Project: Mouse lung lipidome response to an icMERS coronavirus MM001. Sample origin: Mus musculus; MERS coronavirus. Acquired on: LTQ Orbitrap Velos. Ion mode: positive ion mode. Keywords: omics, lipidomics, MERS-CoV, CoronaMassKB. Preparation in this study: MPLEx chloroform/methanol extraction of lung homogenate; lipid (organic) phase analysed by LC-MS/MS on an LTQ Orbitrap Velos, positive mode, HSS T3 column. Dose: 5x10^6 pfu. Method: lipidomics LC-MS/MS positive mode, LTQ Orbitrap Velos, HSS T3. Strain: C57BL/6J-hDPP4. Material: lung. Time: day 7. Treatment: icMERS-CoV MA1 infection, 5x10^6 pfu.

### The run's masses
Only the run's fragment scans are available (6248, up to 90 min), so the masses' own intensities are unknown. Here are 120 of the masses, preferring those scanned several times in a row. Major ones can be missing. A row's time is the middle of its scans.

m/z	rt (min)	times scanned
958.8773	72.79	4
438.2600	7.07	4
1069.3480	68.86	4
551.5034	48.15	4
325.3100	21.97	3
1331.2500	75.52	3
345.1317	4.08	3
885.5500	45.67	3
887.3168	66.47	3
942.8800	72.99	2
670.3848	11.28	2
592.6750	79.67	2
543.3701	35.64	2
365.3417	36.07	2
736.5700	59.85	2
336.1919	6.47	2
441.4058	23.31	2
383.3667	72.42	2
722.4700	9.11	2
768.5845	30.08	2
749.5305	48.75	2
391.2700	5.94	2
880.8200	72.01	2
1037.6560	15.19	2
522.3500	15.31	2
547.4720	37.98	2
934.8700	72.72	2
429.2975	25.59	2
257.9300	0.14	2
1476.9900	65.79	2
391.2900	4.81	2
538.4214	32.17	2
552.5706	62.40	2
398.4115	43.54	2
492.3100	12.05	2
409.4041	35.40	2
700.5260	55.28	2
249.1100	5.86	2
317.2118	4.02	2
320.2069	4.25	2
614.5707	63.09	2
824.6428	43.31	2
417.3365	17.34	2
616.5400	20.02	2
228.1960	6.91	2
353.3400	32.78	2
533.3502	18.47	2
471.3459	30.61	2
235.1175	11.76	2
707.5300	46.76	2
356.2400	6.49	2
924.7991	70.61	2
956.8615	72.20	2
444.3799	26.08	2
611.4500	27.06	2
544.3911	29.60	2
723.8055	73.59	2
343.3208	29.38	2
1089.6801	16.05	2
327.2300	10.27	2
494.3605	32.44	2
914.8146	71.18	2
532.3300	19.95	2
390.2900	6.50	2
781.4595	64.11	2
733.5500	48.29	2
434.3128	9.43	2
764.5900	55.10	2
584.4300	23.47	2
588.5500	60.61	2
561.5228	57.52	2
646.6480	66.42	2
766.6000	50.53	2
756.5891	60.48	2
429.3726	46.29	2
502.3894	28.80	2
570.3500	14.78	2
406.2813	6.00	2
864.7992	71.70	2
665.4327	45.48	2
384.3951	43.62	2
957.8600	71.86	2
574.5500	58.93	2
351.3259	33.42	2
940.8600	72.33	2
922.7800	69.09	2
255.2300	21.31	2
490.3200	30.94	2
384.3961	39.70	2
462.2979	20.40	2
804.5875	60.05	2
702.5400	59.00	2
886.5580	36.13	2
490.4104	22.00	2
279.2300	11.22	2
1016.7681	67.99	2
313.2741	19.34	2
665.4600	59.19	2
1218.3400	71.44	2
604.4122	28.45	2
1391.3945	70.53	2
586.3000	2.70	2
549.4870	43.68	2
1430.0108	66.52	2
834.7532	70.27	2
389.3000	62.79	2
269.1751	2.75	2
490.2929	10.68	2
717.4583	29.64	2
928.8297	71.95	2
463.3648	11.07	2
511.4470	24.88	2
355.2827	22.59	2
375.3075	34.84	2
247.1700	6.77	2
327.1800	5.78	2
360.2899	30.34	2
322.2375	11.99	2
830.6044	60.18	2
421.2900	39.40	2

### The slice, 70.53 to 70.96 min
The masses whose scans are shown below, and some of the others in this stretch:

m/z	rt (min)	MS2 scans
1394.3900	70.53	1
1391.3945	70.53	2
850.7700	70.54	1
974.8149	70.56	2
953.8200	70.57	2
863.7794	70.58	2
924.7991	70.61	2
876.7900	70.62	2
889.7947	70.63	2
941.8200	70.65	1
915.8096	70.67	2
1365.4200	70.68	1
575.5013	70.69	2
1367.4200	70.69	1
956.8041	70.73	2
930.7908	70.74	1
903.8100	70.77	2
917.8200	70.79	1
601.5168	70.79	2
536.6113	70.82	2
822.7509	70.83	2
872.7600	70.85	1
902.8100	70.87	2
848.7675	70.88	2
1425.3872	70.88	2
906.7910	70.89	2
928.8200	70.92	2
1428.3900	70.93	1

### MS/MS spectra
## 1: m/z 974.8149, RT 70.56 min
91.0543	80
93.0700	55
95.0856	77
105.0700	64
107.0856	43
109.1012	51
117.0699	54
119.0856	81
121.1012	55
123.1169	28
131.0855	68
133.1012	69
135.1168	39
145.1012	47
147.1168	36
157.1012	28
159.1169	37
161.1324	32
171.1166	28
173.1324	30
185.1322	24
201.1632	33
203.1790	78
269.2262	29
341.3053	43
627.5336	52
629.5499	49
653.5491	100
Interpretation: Lipid: TG 60:9 (C63H104O6, [M+NH4]+).
Peak formulas, by exact mass: 91.0543 C7H7+ | 93.0700 C7H9+ | 95.0856 C7H11+ | 105.0700 C8H9+ | 107.0856 C8H11+ | 109.1012 C8H13+ | 117.0699 C9H9+ | 119.0856 C9H11+ | 121.1012 C9H13+ | 123.1169 C9H15+ | 131.0855 C10H11+ | 133.1012 C10H13+ | 135.1168 C10H15+ | 145.1012 C11H13+ | 147.1168 C11H15+ | 157.1012 C12H13+ | 159.1169 C12H15+ | 161.1324 C12H17+ | 171.1166 C13H15+ | 173.1324 C13H17+ | 185.1322 C14H17+ | 201.1632 C15H21+ | 203.1790 C15H23+ | 269.2262 C20H29+ | 341.3053 C21H41O3+ | 627.5336 C41H71O4+ | 629.5499 C41H73O4+ | 653.5491 C43H73O4+

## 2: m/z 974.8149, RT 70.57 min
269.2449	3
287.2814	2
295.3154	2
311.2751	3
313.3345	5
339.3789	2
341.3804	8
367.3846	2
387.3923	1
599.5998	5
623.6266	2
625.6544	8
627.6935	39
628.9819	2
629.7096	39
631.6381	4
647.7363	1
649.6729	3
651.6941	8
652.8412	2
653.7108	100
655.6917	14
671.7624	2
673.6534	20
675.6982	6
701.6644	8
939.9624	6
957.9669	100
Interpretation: Ion formula probably C63H108NO6+.

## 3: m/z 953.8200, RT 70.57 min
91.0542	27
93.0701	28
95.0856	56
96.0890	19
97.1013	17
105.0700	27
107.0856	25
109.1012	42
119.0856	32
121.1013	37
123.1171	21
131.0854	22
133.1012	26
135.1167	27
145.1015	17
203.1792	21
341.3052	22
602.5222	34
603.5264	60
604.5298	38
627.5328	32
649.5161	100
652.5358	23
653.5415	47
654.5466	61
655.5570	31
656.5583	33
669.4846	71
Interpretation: Low-mass fragments fit 145.1015 C11H13+, 135.1167 C10H15+, 133.1012 C10H13+, 131.0854 C10H11+, 123.1171 C9H15+, 121.1013 C9H13+, 119.0856 C9H11+, 109.1012 C8H13+, 107.0856 C8H11+, 105.0700 C8H9+, 97.1013 C7H13+, 95.0856 C7H11+, 93.0701 C7H9+, 91.0542 C7H7+. Commonly read as 91.0542 (benzyl or tropylium), though other structures fit. Formula: undetermined. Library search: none. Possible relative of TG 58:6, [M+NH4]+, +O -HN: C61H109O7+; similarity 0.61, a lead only.

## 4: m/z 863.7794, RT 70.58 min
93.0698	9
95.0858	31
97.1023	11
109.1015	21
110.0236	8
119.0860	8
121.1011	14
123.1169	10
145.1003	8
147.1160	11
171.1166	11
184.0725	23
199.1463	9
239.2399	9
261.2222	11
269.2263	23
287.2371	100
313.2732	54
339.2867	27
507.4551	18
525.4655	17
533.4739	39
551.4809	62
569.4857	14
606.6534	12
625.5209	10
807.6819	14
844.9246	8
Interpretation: Low-mass fragments fit 171.1166 C13H15+, 123.1169 C9H15+, 121.1011 C9H13+, 119.0860 C9H11+, 110.0236 C5H4NO2+, 109.1015 C8H13+, 97.1023 C7H13+, 95.0858 C7H11+, 93.0698 C7H9+. Formula: undetermined. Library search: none.

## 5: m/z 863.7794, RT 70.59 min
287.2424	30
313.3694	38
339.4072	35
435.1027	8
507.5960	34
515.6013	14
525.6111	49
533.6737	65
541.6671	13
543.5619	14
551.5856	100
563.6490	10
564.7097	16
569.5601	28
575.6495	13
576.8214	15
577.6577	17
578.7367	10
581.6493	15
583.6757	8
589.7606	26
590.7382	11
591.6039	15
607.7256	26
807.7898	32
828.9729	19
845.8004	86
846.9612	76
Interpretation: Ion formula probably C53H103N2O6+. This ion alone may not settle the call.

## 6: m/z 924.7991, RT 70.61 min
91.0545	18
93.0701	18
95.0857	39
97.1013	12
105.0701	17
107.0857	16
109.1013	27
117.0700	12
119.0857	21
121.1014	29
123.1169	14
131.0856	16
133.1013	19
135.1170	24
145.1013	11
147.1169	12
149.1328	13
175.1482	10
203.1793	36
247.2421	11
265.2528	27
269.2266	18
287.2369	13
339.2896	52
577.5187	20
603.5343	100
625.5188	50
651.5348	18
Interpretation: triacylglycerol; TG 56:6; C59H102O6; [M+NH4]+.
Peak formulas, by exact mass: 91.0545 C7H7+ | 93.0701 C7H9+ | 95.0857 C7H11+ | 97.1013 C7H13+ | 105.0701 C8H9+ | 107.0857 C8H11+ | 109.1013 C8H13+ | 117.0700 C9H9+ | 119.0857 C9H11+ | 121.1014 C9H13+ | 123.1169 C9H15+ | 131.0856 C10H11+ | 133.1013 C10H13+ | 135.1170 C10H15+ | 145.1013 C11H13+ | 147.1169 C11H15+ | 149.1328 C11H17+ | 175.1482 C13H19+ | 203.1793 C15H23+ | 247.2421 C18H31+ | 265.2528 C18H33O+ | 269.2266 C20H29+ | 287.2369 C20H31O+ | 339.2896 C21H39O3+ | 577.5187 C37H69O4+ | 603.5343 C39H71O4+ | 625.5188 C41H69O4+ | 651.5348 C43H71O4+

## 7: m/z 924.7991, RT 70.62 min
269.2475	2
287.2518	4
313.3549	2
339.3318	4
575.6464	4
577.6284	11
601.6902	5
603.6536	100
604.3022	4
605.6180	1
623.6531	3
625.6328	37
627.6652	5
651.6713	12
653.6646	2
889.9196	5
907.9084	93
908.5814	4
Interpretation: Ion formula probably C59H106NO6+. A better scan would help confirm this.

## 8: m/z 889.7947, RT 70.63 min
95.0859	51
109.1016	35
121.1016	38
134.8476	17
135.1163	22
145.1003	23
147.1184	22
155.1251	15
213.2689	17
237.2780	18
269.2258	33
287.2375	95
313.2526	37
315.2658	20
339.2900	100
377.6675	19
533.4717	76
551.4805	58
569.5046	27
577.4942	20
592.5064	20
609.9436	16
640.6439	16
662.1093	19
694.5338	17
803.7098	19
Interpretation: Low-mass fragments fit 121.1016 C9H13+, 109.1016 C8H13+, 95.0859 C7H11+. Formula: undetermined. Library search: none.

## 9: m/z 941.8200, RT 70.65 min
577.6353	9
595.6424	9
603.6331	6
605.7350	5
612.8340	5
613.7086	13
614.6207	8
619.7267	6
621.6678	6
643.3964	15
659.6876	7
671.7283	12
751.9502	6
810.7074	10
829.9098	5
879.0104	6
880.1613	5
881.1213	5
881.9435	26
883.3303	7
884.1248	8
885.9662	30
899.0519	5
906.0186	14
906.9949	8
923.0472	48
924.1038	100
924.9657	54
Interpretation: Ion formula probably C59H109N2O6+. This ion alone may not settle the call.

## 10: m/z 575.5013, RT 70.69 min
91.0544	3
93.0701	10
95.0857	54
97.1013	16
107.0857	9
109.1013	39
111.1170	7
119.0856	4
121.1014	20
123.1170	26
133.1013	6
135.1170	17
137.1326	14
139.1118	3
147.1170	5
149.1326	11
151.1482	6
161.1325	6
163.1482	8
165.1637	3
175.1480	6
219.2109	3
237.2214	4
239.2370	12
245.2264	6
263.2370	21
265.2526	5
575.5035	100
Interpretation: Ion C37H67O4+, likely [M+H-H2O]+ of C37H68O5; structure open. Class: Glycerolipids.
Peak formulas, by exact mass: 91.0544 C7H7+ | 93.0701 C7H9+ | 95.0857 C7H11+ | 97.1013 C7H13+ | 107.0857 C8H11+ | 109.1013 C8H13+ | 111.1170 C8H15+ | 119.0856 C9H11+ | 121.1014 C9H13+ | 123.1170 C9H15+ | 133.1013 C10H13+ | 135.1170 C10H15+ | 137.1326 C10H17+ | 139.1118 C9H15O+ | 147.1170 C11H15+ | 149.1326 C11H17+ | 151.1482 C11H19+ | 161.1325 C12H17+ | 163.1482 C12H19+ | 165.1637 C12H21+ | 175.1480 C13H19+ | 219.2109 C16H27+ | 237.2214 C16H29O+ | 239.2370 C16H31O+ | 245.2264 C18H29+ | 263.2370 C18H31O+ | 265.2526 C18H33O+ | 575.5035 C37H67O4+ (precursor)

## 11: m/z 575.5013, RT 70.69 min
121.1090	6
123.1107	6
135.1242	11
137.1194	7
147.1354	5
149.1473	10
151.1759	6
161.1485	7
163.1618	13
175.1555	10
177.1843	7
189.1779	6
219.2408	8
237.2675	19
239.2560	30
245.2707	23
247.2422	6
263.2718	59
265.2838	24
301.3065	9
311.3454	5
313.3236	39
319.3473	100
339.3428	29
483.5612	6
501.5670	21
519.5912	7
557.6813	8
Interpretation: Ion formula C37H67O4+; adduct and structure open. A better scan would help confirm this.

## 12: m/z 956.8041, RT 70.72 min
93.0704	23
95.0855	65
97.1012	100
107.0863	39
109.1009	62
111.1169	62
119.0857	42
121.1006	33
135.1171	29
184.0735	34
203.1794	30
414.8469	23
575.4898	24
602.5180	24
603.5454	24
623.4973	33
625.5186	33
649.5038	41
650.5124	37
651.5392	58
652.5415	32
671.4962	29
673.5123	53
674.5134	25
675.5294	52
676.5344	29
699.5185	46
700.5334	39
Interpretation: Low-mass fragments fit 135.1171 C10H15+, 119.0857 C9H11+, 111.1169 C8H15+, 109.1009 C8H13+, 107.0863 C8H11+, 97.1012 C7H13+, 95.0855 C7H11+, 93.0704 C7H9+. Formula: undetermined. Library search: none.

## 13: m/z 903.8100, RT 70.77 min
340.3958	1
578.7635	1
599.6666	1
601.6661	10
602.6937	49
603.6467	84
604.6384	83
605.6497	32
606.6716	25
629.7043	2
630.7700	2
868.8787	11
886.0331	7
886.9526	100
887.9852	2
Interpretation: Ion formula probably C56H107N2O6+. This ion alone may not settle the call.
Peak formulas, by exact mass: 601.6661 C43H85+ | 603.6467 C42H83O+ | 604.6384 C41H82NO+

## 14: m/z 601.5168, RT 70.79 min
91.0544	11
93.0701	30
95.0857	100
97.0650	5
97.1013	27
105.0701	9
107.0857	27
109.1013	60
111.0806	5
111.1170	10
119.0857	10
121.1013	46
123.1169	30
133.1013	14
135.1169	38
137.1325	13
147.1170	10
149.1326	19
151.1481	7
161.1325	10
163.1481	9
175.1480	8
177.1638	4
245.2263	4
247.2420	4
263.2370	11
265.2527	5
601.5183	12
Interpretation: Ion formula probably C39H69O4+.
Peak formulas, by exact mass: 91.0544 C7H7+ | 93.0701 C7H9+ | 95.0857 C7H11+ | 97.0650 C6H9O+ | 97.1013 C7H13+ | 105.0701 C8H9+ | 107.0857 C8H11+ | 109.1013 C8H13+ | 111.0806 C7H11O+ | 111.1170 C8H15+ | 119.0857 C9H11+ | 121.1013 C9H13+ | 123.1169 C9H15+ | 133.1013 C10H13+ | 135.1169 C10H15+ | 137.1325 C10H17+ | 147.1170 C11H15+ | 149.1326 C11H17+ | 151.1481 C11H19+ | 161.1325 C12H17+ | 163.1481 C12H19+ | 175.1480 C13H19+ | 177.1638 C13H21+ | 245.2263 C18H29+ | 247.2420 C18H31+ | 263.2370 C18H31O+ | 265.2527 C18H33O+ | 601.5183 C39H69O4+ (precursor)

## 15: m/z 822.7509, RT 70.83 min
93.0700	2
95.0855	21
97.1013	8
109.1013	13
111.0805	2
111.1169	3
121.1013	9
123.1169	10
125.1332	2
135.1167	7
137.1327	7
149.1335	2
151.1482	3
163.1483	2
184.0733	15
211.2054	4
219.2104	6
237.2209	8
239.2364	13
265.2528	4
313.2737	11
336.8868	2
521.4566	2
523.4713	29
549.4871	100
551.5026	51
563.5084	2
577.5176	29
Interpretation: Lipid: TG 48:1 (C51H96O6, [M+NH4]+).
Peak formulas, by exact mass: 95.0855 C7H11+ | 97.1013 C7H13+ | 109.1013 C8H13+ | 121.1013 C9H13+ | 123.1169 C9H15+ | 135.1167 C10H15+ | 137.1327 C10H17+ | 211.2054 C14H27O+ | 219.2104 C16H27+ | 237.2209 C16H29O+ | 239.2364 C16H31O+ | 313.2737 C19H37O3+ | 523.4713 C33H63O4+ | 549.4871 C35H65O4+ | 551.5026 C35H67O4+ | 577.5176 C37H69O4+

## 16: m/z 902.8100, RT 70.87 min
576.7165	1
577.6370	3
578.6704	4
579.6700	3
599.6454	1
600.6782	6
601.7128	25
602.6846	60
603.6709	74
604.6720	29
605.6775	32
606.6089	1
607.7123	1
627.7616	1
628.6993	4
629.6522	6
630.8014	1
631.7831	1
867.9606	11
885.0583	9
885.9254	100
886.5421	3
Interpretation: Ion formula probably C57H108NO6+. A better scan would help confirm this.

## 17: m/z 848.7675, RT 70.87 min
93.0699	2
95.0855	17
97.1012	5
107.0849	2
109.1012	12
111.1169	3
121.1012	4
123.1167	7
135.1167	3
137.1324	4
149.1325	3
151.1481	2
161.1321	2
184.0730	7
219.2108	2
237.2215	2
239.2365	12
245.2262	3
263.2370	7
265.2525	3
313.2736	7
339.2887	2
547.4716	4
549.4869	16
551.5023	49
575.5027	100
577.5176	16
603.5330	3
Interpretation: Lipid: TG 50:2 (C53H98O6, [M+NH4]+). Only the total of carbons and double bonds is known.
Peak formulas, by exact mass: 95.0855 C7H11+ | 97.1012 C7H13+ | 109.1012 C8H13+ | 123.1167 C9H15+ | 137.1324 C10H17+ | 239.2365 C16H31O+ | 263.2370 C18H31O+ | 313.2736 C19H37O3+ | 549.4869 C35H65O4+ | 551.5023 C35H67O4+ | 575.5027 C37H67O4+ | 577.5176 C37H69O4+

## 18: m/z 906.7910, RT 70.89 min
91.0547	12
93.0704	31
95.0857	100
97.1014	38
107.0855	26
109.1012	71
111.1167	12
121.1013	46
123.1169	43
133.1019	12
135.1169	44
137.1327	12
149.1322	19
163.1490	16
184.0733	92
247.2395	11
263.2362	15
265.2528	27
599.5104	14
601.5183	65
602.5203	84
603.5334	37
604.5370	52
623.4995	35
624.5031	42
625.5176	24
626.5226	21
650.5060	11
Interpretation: Low-mass fragments fit 163.1490 C12H19+, 149.1322 C11H17+, 137.1327 C10H17+, 135.1169 C10H15+, 133.1019 C10H13+, 123.1169 C9H15+, 121.1013 C9H13+, 111.1167 C8H15+, 109.1012 C8H13+, 107.0855 C8H11+, 97.1014 C7H13+, 95.0857 C7H11+, 93.0704 C7H9+, 91.0547 C7H7+. Formula: undetermined. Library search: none.

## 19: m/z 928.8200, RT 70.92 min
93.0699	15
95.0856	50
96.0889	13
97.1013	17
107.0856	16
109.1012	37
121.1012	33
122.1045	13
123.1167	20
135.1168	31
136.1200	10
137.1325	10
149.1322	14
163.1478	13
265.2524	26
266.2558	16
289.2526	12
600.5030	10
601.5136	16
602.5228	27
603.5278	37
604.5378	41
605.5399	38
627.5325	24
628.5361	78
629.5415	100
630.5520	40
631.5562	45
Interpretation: Ion formula probably C59H108NO6+. The selected precursor is its M+2 isotope peak.

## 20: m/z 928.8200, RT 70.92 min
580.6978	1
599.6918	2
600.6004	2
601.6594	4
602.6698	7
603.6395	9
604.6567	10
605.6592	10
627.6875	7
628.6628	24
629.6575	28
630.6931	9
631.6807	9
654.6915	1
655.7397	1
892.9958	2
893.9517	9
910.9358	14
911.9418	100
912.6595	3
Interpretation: Ion formula probably C59H108NO6+. The selected precursor is its M+2 isotope peak.

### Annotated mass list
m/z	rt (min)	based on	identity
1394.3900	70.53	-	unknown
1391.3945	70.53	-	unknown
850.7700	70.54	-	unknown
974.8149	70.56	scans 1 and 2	TG 60:9, C63H104O6 [M+NH4]+
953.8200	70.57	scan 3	unknown
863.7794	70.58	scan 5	tentatively C53H103N2O6+
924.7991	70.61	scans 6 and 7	TG 56:6, C59H102O6 [M+NH4]+
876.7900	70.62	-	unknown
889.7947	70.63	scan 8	unknown
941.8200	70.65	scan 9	tentatively C59H109N2O6+
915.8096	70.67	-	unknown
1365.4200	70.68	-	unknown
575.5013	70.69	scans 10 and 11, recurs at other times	probably C37H68O5 [M+H-H2O]+ (perhaps background, or a peak's tail)
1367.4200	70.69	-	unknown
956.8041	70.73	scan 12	unknown
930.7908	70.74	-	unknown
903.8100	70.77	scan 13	tentatively C56H107N2O6+
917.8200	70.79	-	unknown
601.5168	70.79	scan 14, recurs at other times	tentatively C39H69O4+ (perhaps background, or a peak's tail)
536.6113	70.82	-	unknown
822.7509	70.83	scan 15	TG 48:1, C51H96O6 [M+NH4]+
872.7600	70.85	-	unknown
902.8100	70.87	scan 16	tentatively C57H108NO6+
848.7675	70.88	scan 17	TG 50:2, C53H98O6 [M+NH4]+
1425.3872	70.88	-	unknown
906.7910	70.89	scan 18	unknown
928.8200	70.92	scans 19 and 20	perhaps an isotope peak of C59H108NO6+
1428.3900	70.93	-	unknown